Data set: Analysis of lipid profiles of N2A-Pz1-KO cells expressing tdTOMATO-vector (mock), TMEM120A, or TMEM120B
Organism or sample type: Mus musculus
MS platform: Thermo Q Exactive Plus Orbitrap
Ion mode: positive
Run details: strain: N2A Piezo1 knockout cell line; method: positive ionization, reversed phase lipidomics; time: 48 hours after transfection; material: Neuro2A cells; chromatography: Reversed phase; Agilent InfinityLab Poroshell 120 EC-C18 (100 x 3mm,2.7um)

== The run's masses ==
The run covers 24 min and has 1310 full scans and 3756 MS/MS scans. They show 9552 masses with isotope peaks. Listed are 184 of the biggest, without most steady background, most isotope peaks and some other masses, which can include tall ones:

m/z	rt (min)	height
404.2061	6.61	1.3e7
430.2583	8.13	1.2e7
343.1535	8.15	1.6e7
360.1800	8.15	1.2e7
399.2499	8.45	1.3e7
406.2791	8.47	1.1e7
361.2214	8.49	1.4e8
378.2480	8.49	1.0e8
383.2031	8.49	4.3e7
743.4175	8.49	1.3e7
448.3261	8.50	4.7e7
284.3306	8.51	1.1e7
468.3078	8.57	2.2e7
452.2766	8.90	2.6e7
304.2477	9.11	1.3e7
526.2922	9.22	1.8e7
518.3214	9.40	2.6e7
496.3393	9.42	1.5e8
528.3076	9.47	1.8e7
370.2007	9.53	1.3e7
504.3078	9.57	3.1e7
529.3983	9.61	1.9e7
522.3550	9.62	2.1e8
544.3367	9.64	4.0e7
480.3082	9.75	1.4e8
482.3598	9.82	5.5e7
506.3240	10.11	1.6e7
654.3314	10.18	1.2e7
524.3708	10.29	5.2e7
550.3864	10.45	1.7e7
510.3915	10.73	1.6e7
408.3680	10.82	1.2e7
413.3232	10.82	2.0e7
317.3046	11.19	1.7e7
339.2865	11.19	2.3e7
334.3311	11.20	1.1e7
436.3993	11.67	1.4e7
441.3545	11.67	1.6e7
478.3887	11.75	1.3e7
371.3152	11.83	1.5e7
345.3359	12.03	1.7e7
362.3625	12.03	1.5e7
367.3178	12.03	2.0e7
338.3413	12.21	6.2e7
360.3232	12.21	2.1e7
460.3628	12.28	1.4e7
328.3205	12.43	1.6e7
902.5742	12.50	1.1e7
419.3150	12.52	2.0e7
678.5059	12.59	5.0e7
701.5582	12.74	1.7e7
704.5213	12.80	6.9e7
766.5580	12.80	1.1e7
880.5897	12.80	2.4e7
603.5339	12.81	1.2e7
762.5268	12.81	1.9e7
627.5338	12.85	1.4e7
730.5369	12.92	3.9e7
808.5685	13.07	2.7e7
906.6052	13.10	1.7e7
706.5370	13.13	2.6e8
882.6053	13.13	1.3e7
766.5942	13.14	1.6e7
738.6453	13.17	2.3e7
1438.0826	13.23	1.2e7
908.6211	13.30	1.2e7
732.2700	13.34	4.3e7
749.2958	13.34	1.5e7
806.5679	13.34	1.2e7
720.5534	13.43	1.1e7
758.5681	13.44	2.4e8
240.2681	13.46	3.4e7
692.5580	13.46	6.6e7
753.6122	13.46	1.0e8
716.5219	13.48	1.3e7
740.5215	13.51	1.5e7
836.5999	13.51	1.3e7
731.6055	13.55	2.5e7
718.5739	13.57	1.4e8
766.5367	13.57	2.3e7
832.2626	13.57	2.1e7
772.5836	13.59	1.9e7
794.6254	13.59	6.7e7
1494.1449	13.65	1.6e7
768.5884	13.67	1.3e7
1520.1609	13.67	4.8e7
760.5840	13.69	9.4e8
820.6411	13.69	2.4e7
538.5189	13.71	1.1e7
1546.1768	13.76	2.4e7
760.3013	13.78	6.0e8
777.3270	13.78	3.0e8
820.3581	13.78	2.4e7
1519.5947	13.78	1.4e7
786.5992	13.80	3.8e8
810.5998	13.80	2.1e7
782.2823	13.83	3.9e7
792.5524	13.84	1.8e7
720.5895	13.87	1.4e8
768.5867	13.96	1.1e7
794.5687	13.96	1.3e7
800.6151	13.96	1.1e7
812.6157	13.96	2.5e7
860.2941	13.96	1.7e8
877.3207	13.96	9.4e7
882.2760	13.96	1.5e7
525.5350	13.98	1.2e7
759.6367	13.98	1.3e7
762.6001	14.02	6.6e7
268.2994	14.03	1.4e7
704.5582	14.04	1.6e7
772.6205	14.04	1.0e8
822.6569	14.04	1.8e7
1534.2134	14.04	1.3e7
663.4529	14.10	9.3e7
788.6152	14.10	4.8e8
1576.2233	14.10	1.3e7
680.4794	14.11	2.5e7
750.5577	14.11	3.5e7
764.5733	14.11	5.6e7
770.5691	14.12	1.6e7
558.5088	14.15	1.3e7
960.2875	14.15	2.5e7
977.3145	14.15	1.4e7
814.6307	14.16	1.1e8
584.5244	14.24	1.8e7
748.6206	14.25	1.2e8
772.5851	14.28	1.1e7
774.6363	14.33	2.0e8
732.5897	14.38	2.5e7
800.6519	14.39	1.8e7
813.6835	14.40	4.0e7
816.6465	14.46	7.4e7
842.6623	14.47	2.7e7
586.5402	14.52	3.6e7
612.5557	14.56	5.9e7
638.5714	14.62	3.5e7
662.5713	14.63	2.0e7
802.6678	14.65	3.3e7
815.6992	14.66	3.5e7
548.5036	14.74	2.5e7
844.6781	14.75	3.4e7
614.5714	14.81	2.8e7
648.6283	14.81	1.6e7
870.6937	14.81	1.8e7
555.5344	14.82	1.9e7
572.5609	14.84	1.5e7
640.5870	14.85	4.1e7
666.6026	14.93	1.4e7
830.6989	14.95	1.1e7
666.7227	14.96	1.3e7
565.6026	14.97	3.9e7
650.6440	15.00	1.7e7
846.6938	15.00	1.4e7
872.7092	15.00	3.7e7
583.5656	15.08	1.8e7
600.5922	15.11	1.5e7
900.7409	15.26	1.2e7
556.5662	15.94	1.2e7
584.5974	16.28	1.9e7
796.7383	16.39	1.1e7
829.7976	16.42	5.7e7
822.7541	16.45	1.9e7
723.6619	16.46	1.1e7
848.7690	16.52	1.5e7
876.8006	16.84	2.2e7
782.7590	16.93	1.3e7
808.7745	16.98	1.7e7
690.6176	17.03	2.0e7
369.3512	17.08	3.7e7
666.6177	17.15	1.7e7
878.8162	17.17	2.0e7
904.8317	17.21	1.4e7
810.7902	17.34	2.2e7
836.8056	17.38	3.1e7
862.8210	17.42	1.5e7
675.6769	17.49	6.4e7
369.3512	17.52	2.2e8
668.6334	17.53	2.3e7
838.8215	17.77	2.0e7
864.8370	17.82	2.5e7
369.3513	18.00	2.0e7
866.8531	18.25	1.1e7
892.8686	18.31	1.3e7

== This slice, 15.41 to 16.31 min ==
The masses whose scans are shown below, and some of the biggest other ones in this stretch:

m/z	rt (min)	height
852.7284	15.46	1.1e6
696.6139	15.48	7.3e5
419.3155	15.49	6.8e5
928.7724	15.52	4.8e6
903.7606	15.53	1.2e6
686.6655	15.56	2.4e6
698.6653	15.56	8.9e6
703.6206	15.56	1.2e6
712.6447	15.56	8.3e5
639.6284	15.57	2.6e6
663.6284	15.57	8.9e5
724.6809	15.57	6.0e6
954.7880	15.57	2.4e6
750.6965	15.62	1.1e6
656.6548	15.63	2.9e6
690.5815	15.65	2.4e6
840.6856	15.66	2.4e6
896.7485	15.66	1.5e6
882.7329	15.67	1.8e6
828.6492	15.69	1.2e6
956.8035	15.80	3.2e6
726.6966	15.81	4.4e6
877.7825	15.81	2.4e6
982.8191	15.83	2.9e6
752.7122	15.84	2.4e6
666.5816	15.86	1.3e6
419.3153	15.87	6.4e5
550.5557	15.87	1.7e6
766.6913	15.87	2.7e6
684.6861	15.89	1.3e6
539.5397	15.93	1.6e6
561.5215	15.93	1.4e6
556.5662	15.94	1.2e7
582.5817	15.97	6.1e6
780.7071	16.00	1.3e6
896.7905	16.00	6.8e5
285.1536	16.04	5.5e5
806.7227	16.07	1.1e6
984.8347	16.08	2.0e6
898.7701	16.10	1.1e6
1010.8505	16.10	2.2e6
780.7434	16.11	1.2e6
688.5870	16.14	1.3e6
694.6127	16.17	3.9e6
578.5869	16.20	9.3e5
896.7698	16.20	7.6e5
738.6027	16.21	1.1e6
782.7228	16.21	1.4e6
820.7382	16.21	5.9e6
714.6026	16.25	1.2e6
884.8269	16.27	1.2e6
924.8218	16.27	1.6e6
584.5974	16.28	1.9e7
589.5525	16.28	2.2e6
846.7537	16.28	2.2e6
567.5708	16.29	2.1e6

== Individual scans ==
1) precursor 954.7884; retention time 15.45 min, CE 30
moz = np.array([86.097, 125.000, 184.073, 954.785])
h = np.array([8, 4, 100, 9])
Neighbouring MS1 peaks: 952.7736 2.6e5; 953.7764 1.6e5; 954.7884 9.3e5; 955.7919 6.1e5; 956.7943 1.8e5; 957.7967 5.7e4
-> [M+H]+ of PC 48:2, C56H108NO8P.
Assigned peaks: 954.785 C56H109NO8P+ precursor | 184.073 C5H15NO4P+ | 125.000 C2H6O4P+ | 86.097 C5H12N+

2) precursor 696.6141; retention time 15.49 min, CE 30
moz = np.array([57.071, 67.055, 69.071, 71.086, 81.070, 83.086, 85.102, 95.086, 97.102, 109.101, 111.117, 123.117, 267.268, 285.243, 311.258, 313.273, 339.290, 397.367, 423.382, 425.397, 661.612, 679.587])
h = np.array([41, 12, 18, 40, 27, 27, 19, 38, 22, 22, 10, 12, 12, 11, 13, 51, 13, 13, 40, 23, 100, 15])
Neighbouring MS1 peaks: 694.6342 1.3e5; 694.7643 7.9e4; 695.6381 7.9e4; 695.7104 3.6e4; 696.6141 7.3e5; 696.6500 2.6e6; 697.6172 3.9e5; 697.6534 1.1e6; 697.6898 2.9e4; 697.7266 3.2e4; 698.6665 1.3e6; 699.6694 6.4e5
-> By mass alone: 123.117 C9H15+, 111.117 C8H15+, 109.101 C8H13+, 97.102 C7H13+, 95.086 C7H11+, 85.102 C6H13+, 83.086 C6H11+, 81.070 C6H9+. No formula scored well. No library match. The spectrum may be mixed.

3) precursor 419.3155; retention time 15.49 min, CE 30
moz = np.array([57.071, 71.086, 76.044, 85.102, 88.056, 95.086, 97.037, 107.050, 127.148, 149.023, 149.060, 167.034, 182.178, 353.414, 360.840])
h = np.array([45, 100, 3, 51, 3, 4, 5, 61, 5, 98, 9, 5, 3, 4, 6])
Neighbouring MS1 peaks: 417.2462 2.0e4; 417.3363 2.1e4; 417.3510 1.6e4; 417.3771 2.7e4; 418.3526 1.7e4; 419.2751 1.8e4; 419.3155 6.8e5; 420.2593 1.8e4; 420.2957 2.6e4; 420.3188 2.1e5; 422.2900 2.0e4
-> Ion C26H43O4+, likely [M+H]+ of C26H42O4; structure open.
Assigned peaks: 167.034 C8H7O4+ | 149.060 C9H9O2+ | 149.023 C8H5O3+ | 127.148 C9H19+ | 107.050 C7H7O+ | 85.102 C6H13+ | 71.086 C5H11+ | 57.071 C4H9+

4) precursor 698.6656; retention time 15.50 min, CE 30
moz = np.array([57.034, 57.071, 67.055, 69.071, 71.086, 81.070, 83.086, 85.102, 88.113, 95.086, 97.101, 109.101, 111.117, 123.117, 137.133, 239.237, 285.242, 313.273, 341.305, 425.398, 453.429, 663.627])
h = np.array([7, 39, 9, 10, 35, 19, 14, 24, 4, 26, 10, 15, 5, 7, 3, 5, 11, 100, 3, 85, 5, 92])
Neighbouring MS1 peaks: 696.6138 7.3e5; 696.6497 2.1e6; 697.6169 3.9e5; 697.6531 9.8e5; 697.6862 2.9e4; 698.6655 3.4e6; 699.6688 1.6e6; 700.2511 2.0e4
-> [M+NH4]+ of DG 16:0_24:0, C43H84O5 (rule-based lipid annotation).
Assigned peaks: 239.237 C16H31O+ | 123.117 C9H15+ | 111.117 C8H15+ | 109.101 C8H13+ | 97.101 C7H13+ | 95.086 C7H11+ | 85.102 C6H13+ | 83.086 C6H11+ | 81.070 C6H9+ | 71.086 C5H11+ | 69.071 C5H9+ | 67.055 C5H7+ | 57.071 C4H9+ | 57.034 C3H5O+

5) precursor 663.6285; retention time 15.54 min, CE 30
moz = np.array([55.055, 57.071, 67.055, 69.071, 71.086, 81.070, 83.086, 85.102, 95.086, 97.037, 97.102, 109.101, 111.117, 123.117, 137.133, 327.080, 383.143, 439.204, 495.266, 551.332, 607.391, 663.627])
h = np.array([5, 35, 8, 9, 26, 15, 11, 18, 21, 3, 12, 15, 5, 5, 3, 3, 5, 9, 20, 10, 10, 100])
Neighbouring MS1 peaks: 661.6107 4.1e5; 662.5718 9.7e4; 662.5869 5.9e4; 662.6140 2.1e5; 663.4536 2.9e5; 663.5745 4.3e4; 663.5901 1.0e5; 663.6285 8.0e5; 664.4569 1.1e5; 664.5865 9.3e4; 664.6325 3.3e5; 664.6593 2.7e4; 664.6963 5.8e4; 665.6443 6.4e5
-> Appears at about the same time as scan 4, and the two masses fit one molecule, C43H84O5, as [M+NH4]+ there and [M+H-H2O]+ here. The ion is then C43H83O4+.
Assigned peaks: 663.627 C43H83O4+ precursor | 137.133 C10H17+ | 123.117 C9H15+ | 111.117 C8H15+ | 109.101 C8H13+ | 97.102 C7H13+ | 95.086 C7H11+ | 85.102 C6H13+ | 83.086 C6H11+ | 81.070 C6H9+ | 71.086 C5H11+ | 69.071 C5H9+ | 67.055 C5H7+ | 57.071 C4H9+ | 55.055 C4H7+

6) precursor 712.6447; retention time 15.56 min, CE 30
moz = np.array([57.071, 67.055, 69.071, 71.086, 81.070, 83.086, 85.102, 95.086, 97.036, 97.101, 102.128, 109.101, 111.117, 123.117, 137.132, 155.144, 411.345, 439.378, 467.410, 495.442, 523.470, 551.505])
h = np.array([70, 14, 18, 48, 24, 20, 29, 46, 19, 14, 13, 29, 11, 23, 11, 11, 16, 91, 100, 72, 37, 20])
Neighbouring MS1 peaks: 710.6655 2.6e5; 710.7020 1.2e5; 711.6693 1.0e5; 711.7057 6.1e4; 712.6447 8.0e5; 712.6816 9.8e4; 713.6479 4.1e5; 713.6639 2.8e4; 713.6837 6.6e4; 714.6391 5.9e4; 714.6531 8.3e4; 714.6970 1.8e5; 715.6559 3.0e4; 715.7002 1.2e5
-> The ion is C43H86NO6+.
Assigned peaks: 551.505 C35H67O4+ loss of C8H19NO2 | 495.442 C31H59O4+ | 467.410 C29H55O4+ | 155.144 C10H19O+ | 137.132 C10H17+ | 123.117 C9H15+ | 111.117 C8H15+ | 109.101 C8H13+ | 97.101 C7H13+ | 95.086 C7H11+ | 85.102 C6H13+ | 83.086 C6H11+ | 81.070 C6H9+ | 71.086 C5H11+ | 69.071 C5H9+ | 67.055 C5H7+ | 57.071 C4H9+

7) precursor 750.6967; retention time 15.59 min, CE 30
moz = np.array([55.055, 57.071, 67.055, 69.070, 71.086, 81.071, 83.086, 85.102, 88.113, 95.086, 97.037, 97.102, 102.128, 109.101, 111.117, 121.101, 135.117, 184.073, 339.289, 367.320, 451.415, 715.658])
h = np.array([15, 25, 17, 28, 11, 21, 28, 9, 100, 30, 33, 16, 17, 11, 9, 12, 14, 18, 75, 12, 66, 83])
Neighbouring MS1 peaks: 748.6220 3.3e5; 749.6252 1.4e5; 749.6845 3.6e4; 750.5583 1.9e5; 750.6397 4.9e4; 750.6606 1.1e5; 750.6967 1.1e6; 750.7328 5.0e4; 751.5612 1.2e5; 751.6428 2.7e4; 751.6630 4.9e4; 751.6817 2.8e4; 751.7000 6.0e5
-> The ion is C47H92NO5+.
Assigned peaks: 451.415 C29H55O3+ | 135.117 C10H15+ | 121.101 C9H13+ | 111.117 C8H15+ | 109.101 C8H13+ | 97.102 C7H13+ | 95.086 C7H11+ | 85.102 C6H13+ | 83.086 C6H11+ | 81.071 C6H9+ | 71.086 C5H11+ | 69.070 C5H9+ | 67.055 C5H7+ | 57.071 C4H9+ | 55.055 C4H7+

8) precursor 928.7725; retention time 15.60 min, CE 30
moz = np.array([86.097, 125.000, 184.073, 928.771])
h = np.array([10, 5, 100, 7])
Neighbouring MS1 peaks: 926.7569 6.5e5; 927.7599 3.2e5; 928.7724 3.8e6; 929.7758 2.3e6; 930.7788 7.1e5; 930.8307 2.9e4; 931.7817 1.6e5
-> [M+H]+ of PC 46:1, C54H106NO8P.
Assigned peaks: 928.771 C54H107NO8P+ precursor | 184.073 C5H15NO4P+ | 125.000 C2H6O4P+ | 86.097 C5H12N+

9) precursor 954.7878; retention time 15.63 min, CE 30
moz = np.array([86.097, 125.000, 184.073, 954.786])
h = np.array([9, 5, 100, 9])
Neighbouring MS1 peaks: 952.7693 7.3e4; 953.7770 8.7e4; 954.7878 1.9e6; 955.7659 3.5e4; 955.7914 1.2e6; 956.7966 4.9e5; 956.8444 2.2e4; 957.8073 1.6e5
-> [M+H]+ of PC 48:2, C56H108NO8P.
Assigned peaks: 954.786 C56H109NO8P+ precursor | 184.073 C5H15NO4P+ | 125.000 C2H6O4P+ | 86.097 C5H12N+

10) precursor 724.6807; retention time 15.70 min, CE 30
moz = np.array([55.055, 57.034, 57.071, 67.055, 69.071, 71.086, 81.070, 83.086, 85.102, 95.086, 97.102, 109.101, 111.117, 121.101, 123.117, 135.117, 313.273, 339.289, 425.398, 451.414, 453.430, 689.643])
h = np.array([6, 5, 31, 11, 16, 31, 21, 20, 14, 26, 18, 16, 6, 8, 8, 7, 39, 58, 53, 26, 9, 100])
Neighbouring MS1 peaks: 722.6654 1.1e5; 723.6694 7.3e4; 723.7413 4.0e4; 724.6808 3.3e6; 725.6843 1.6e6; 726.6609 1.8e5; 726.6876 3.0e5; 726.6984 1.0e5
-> DG 42:1, C45H86O5, [M+NH4]+; diacylglycerol by its class-specific fragments. Sum composition; the individual chains are not resolved.
Assigned peaks: 453.430 C29H57O3+ | 135.117 C10H15+ | 123.117 C9H15+ | 121.101 C9H13+ | 111.117 C8H15+ | 109.101 C8H13+ | 97.102 C7H13+ | 95.086 C7H11+ | 85.102 C6H13+ | 83.086 C6H11+ | 81.070 C6H9+ | 71.086 C5H11+ | 69.071 C5H9+ | 67.055 C5H7+ | 57.071 C4H9+ | 57.034 C3H5O+ | 55.055 C4H7+

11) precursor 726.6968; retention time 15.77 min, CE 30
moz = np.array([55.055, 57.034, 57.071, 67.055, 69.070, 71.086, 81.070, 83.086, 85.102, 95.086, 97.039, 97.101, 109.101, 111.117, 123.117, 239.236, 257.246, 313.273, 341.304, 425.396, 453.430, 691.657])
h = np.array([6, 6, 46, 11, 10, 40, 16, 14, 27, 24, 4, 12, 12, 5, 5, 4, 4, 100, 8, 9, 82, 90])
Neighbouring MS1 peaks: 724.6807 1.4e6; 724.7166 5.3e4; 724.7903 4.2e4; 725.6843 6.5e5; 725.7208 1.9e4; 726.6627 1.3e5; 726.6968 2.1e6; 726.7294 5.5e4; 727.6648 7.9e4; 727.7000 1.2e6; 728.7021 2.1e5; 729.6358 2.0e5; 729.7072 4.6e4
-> The ion is C45H92NO5+.

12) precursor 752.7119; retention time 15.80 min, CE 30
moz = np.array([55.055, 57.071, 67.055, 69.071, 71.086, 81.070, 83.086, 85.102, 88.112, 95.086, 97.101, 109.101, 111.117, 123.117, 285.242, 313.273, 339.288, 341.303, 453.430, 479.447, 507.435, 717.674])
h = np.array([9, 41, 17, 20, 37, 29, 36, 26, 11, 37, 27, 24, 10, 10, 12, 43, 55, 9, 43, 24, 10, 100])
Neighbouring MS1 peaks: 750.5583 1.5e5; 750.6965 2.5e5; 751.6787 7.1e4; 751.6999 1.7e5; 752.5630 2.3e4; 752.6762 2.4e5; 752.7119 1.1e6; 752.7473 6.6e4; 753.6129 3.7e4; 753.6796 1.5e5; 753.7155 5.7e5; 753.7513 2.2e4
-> Best ion formula, uncertain: C47H94NO5+. Class: Glycerolipids.
Assigned peaks: 479.447 C31H59O3+ | 453.430 C29H57O3+ | 123.117 C9H15+ | 111.117 C8H15+ | 109.101 C8H13+ | 97.101 C7H13+ | 95.086 C7H11+ | 85.102 C6H13+ | 83.086 C6H11+ | 81.070 C6H9+ | 71.086 C5H11+ | 69.071 C5H9+ | 67.055 C5H7+ | 57.071 C4H9+ | 55.055 C4H7+

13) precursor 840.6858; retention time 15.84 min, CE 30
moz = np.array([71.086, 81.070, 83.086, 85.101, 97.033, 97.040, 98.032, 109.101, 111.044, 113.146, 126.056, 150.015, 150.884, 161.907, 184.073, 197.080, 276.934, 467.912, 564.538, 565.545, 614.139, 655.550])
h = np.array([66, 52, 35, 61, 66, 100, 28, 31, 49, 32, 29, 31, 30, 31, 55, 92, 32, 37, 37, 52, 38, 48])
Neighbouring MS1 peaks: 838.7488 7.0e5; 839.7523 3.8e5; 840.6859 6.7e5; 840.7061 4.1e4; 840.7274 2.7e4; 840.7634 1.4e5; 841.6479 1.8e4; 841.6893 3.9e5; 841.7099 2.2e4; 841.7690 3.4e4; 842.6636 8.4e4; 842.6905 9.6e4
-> Level 4: C49H95NO7P+.
Assigned peaks: 564.538 C36H70NO3+ | 184.073 C5H15NO4P+ | 111.044 C6H7O2+ | 109.101 C8H13+ | 85.101 C6H13+ | 83.086 C6H11+ | 81.070 C6H9+ | 71.086 C5H11+

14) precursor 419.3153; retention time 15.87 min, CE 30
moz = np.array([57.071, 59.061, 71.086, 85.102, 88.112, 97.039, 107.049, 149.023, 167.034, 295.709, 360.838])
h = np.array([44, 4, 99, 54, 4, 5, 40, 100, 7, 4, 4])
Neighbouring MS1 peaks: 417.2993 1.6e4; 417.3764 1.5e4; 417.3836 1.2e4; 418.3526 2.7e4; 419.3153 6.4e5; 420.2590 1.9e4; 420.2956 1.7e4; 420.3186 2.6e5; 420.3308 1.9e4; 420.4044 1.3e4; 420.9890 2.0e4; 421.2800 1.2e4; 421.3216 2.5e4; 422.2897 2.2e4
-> By mass alone: 107.049 C7H7O+, 85.102 C6H13+, 71.086 C5H11+. No formula scored well. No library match.

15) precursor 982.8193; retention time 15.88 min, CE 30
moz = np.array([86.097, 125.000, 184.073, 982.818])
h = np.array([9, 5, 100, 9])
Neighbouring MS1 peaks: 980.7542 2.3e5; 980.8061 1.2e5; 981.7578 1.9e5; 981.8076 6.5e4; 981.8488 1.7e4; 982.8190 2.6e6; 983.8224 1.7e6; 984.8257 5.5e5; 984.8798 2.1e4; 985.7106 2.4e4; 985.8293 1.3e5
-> [M+H]+ of PC 50:2, C58H112NO8P.
Assigned peaks: 982.818 C58H113NO8P+ precursor | 184.073 C5H15NO4P+ | 125.000 C2H6O4P+ | 86.097 C5H12N+

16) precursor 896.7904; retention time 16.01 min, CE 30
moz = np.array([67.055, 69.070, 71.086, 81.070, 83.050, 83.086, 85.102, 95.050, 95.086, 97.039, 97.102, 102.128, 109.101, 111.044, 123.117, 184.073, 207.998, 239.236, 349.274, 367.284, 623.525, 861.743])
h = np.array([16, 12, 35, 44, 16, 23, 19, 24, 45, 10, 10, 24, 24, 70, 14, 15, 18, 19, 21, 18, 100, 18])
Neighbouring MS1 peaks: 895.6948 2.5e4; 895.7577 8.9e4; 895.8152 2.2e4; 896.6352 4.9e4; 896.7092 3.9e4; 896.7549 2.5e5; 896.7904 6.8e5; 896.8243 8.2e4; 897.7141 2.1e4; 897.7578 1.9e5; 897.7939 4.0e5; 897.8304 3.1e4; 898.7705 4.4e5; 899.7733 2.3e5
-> By mass alone: 123.117 C9H15+, 111.044 C6H7O2+, 109.101 C8H13+, 102.128 C6H16N+, 97.102 C7H13+, 95.086 C7H11+, 95.050 C6H7O+, 85.102 C6H13+, 83.086 C6H11+, 83.050 C5H7O+, 81.070 C6H9+, 71.086 C5H11+, 69.070 C5H9+. No formula scored well. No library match.

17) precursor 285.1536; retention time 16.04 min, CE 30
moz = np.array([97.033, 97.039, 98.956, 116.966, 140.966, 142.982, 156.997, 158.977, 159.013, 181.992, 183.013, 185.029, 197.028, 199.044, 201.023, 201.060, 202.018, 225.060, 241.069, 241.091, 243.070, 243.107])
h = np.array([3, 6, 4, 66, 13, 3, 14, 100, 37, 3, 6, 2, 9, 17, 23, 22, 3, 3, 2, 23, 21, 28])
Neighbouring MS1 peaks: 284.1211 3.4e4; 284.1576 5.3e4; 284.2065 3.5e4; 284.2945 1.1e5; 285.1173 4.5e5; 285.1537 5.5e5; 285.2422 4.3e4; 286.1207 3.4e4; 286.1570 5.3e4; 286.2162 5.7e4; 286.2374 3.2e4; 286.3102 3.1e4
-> By mass alone: 97.039 C4H5N2O+. No formula scored well. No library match. The spectrum may be mixed.

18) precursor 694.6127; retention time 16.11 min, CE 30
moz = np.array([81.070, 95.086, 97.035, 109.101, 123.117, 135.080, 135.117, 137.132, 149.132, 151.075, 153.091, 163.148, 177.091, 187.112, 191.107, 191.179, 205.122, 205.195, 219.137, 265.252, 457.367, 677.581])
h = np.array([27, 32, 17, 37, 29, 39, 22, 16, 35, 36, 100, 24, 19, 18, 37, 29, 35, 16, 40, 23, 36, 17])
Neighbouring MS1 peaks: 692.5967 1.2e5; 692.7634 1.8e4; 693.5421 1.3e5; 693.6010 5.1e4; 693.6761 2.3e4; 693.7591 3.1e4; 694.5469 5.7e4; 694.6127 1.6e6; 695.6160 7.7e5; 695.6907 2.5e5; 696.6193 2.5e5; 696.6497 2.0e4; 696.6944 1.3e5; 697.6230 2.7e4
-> Ion C46H80NO3+, likely [M+NH4]+ of C46H76O3; structure open.
Possible structures for C46H76O3 [M+NH4]+ (probability): CCCCCCCCCCCCCCCCCC(=O)Oc1cc2c(c(C)c1C)OC(C)(CCC=C(C)CCC=C(C)CCC=C(C)C)CC2 (in silico): 0.11 | something else: 0.89
Assigned peaks: 205.195 C15H25+ | 191.107 C12H15O2+ | 187.112 C13H15O+ | 177.091 C11H13O2+ | 163.148 C12H19+ | 153.091 C9H13O2+ | 151.075 C9H11O2+ | 149.132 C11H17+ | 137.132 C10H17+ | 135.117 C10H15+ | 135.080 C9H11O+ | 123.117 C9H15+ | 109.101 C8H13+ | 95.086 C7H11+ | 81.070 C6H9+

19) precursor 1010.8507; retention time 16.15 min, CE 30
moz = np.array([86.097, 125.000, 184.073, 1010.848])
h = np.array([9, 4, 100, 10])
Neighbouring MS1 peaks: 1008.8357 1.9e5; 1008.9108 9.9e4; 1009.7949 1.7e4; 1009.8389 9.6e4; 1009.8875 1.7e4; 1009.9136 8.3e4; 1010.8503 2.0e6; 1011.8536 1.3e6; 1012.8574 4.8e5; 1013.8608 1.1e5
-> [M+H]+ of PC 52:2, C60H116NO8P.
Assigned peaks: 1010.848 C60H117NO8P+ precursor | 184.073 C5H15NO4P+ | 125.000 C2H6O4P+ | 86.097 C5H12N+

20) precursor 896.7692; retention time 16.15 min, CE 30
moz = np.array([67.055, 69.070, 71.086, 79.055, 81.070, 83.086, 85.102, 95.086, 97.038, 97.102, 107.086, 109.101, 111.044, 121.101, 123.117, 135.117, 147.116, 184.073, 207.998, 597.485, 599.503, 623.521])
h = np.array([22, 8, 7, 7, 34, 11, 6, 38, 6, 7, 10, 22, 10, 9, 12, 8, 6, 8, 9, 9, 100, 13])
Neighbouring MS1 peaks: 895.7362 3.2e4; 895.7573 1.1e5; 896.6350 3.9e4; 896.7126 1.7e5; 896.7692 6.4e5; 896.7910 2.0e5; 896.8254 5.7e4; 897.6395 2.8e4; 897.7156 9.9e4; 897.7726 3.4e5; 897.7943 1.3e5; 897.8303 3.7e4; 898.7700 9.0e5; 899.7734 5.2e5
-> triacylglycerol; TG 54:6; C57H98O6; [M+NH4]+.
Assigned peaks: 147.116 C11H15+ | 135.117 C10H15+ | 123.117 C9H15+ | 121.101 C9H13+ | 111.044 C6H7O2+ | 109.101 C8H13+ | 107.086 C8H11+ | 97.102 C7H13+ | 95.086 C7H11+ | 85.102 C6H13+ | 83.086 C6H11+ | 81.070 C6H9+ | 79.055 C6H7+ | 71.086 C5H11+ | 69.070 C5H9+ | 67.055 C5H7+

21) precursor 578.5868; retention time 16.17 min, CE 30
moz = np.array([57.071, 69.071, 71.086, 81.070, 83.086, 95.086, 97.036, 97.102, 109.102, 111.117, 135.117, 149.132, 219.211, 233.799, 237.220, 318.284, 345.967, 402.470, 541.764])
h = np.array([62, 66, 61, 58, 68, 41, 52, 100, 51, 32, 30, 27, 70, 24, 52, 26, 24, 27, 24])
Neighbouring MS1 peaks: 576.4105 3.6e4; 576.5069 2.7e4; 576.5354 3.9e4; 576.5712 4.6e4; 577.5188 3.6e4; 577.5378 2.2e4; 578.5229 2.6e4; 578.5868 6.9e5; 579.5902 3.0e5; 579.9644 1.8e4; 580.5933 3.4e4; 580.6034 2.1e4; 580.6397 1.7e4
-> Best ion formula, uncertain: C38H76NO2+.
Assigned peaks: 219.211 C16H27+ | 135.117 C10H15+ | 111.117 C8H15+ | 109.102 C8H13+ | 97.102 C7H13+ | 95.086 C7H11+ | 83.086 C6H11+ | 81.070 C6H9+ | 71.086 C5H11+ | 69.071 C5H9+ | 57.071 C4H9+

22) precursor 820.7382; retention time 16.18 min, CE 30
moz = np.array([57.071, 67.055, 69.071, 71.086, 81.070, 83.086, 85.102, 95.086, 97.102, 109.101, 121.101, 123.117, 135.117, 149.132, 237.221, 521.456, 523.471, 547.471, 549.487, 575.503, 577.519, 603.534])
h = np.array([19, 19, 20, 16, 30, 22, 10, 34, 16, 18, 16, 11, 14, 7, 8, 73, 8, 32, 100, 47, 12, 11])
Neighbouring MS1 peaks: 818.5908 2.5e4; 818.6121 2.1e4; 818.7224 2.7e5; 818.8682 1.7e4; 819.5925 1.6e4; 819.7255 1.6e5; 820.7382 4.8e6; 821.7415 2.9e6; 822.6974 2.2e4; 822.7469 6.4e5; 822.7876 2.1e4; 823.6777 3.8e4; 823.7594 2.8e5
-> triacylglycerol; TG 48:2; C51H94O6; [M+NH4]+.
Assigned peaks: 577.519 C37H69O4+ | 237.221 C16H29O+ | 149.132 C11H17+ | 135.117 C10H15+ | 123.117 C9H15+ | 121.101 C9H13+ | 109.101 C8H13+ | 97.102 C7H13+ | 95.086 C7H11+ | 85.102 C6H13+ | 83.086 C6H11+ | 81.070 C6H9+ | 71.086 C5H11+ | 69.071 C5H9+ | 67.055 C5H7+ | 57.071 C4H9+

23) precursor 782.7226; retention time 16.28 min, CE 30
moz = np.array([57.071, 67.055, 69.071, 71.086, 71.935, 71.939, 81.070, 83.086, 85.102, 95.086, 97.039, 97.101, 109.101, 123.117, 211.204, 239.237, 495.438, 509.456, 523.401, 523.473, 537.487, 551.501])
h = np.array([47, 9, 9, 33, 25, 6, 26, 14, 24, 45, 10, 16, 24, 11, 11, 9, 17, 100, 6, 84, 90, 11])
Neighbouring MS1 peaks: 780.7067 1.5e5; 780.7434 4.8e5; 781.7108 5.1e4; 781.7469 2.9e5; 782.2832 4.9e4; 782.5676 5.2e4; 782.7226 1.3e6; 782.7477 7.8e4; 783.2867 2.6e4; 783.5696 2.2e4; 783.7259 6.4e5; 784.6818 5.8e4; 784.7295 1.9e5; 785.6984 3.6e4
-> triacylglycerol; TG 45:0; C48H92O6; [M+NH4]+. Sum composition; the individual chains are not resolved.
Assigned peaks: 523.473 C33H63O4+ | 239.237 C16H31O+ | 123.117 C9H15+ | 109.101 C8H13+ | 97.101 C7H13+ | 95.086 C7H11+ | 85.102 C6H13+ | 83.086 C6H11+ | 81.070 C6H9+ | 71.086 C5H11+ | 69.071 C5H9+ | 67.055 C5H7+ | 57.071 C4H9+

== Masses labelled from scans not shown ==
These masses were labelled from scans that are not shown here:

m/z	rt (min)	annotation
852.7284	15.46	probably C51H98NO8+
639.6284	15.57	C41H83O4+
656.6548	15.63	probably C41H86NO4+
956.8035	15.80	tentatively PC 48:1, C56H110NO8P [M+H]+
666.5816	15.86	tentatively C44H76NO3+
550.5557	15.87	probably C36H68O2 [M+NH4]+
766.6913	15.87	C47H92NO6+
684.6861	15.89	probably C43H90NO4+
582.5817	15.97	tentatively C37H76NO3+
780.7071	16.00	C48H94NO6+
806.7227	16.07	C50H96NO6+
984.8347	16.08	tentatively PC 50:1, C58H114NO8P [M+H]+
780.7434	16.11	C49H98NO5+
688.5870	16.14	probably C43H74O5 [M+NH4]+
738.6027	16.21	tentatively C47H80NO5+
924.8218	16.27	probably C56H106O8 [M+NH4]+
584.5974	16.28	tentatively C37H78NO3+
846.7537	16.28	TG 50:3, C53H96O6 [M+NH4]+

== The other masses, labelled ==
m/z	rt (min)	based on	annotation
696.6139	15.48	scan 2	unknown
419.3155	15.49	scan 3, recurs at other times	probably C26H42O4 [M+H]+ (perhaps background, or a peak's tail)
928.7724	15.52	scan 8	PC 46:1, C54H106NO8P [M+H]+
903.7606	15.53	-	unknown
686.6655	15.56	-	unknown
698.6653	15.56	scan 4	DG 16:0_24:0, C43H84O5 [M+NH4]+
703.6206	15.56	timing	probably [M+Na]+ of the molecule that gives 698.6653 (DG 16:0_24:0)
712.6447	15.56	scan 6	C43H86NO6+
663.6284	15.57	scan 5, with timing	probably [M+H-H2O]+ of the molecule that gives 698.6653 (DG 16:0_24:0)
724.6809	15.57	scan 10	DG 42:1, C45H86O5 [M+NH4]+
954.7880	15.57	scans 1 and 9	PC 48:2, C56H108NO8P [M+H]+
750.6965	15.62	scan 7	C47H92NO5+
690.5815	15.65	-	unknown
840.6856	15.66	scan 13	C49H95NO7P+
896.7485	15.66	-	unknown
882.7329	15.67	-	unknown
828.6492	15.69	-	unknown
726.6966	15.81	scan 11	probably C45H92NO5+
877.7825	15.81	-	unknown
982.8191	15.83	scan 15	PC 50:2, C58H112NO8P [M+H]+
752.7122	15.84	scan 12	tentatively C47H94NO5+
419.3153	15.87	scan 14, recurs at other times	unknown (perhaps background, or a peak's tail)
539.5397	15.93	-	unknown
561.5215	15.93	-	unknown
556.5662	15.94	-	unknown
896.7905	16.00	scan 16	unknown
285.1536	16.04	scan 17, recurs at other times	unknown (perhaps background, or a peak's tail)
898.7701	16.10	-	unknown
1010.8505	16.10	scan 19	PC 52:2, C60H116NO8P [M+H]+
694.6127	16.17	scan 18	probably C46H76O3 [M+NH4]+
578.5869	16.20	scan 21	tentatively C38H76NO2+
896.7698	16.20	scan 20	TG 54:6, C57H98O6 [M+NH4]+
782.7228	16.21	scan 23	TG 45:0, C48H92O6 [M+NH4]+
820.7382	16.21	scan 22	TG 48:2, C51H94O6 [M+NH4]+
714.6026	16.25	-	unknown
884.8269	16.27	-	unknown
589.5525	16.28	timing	probably [M+Na]+ of the molecule that gives 584.5974 (tentatively C37H74O3)
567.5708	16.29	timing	probably [M+H]+ of the molecule that gives 584.5974 (tentatively C37H74O3)

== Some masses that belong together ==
- At 15.56 min, 3 masses probably come from one molecule, DG 16:0_24:0 (C43H84O5): 698.6653 [M+NH4]+, 703.6206 [M+Na]+ and 663.6284 [M+H-H2O]+.
- At 16.28 min, 3 masses probably come from one molecule, C37H74O3: 584.5974 [M+NH4]+, 567.5708 [M+H]+ and 589.5525 [M+Na]+.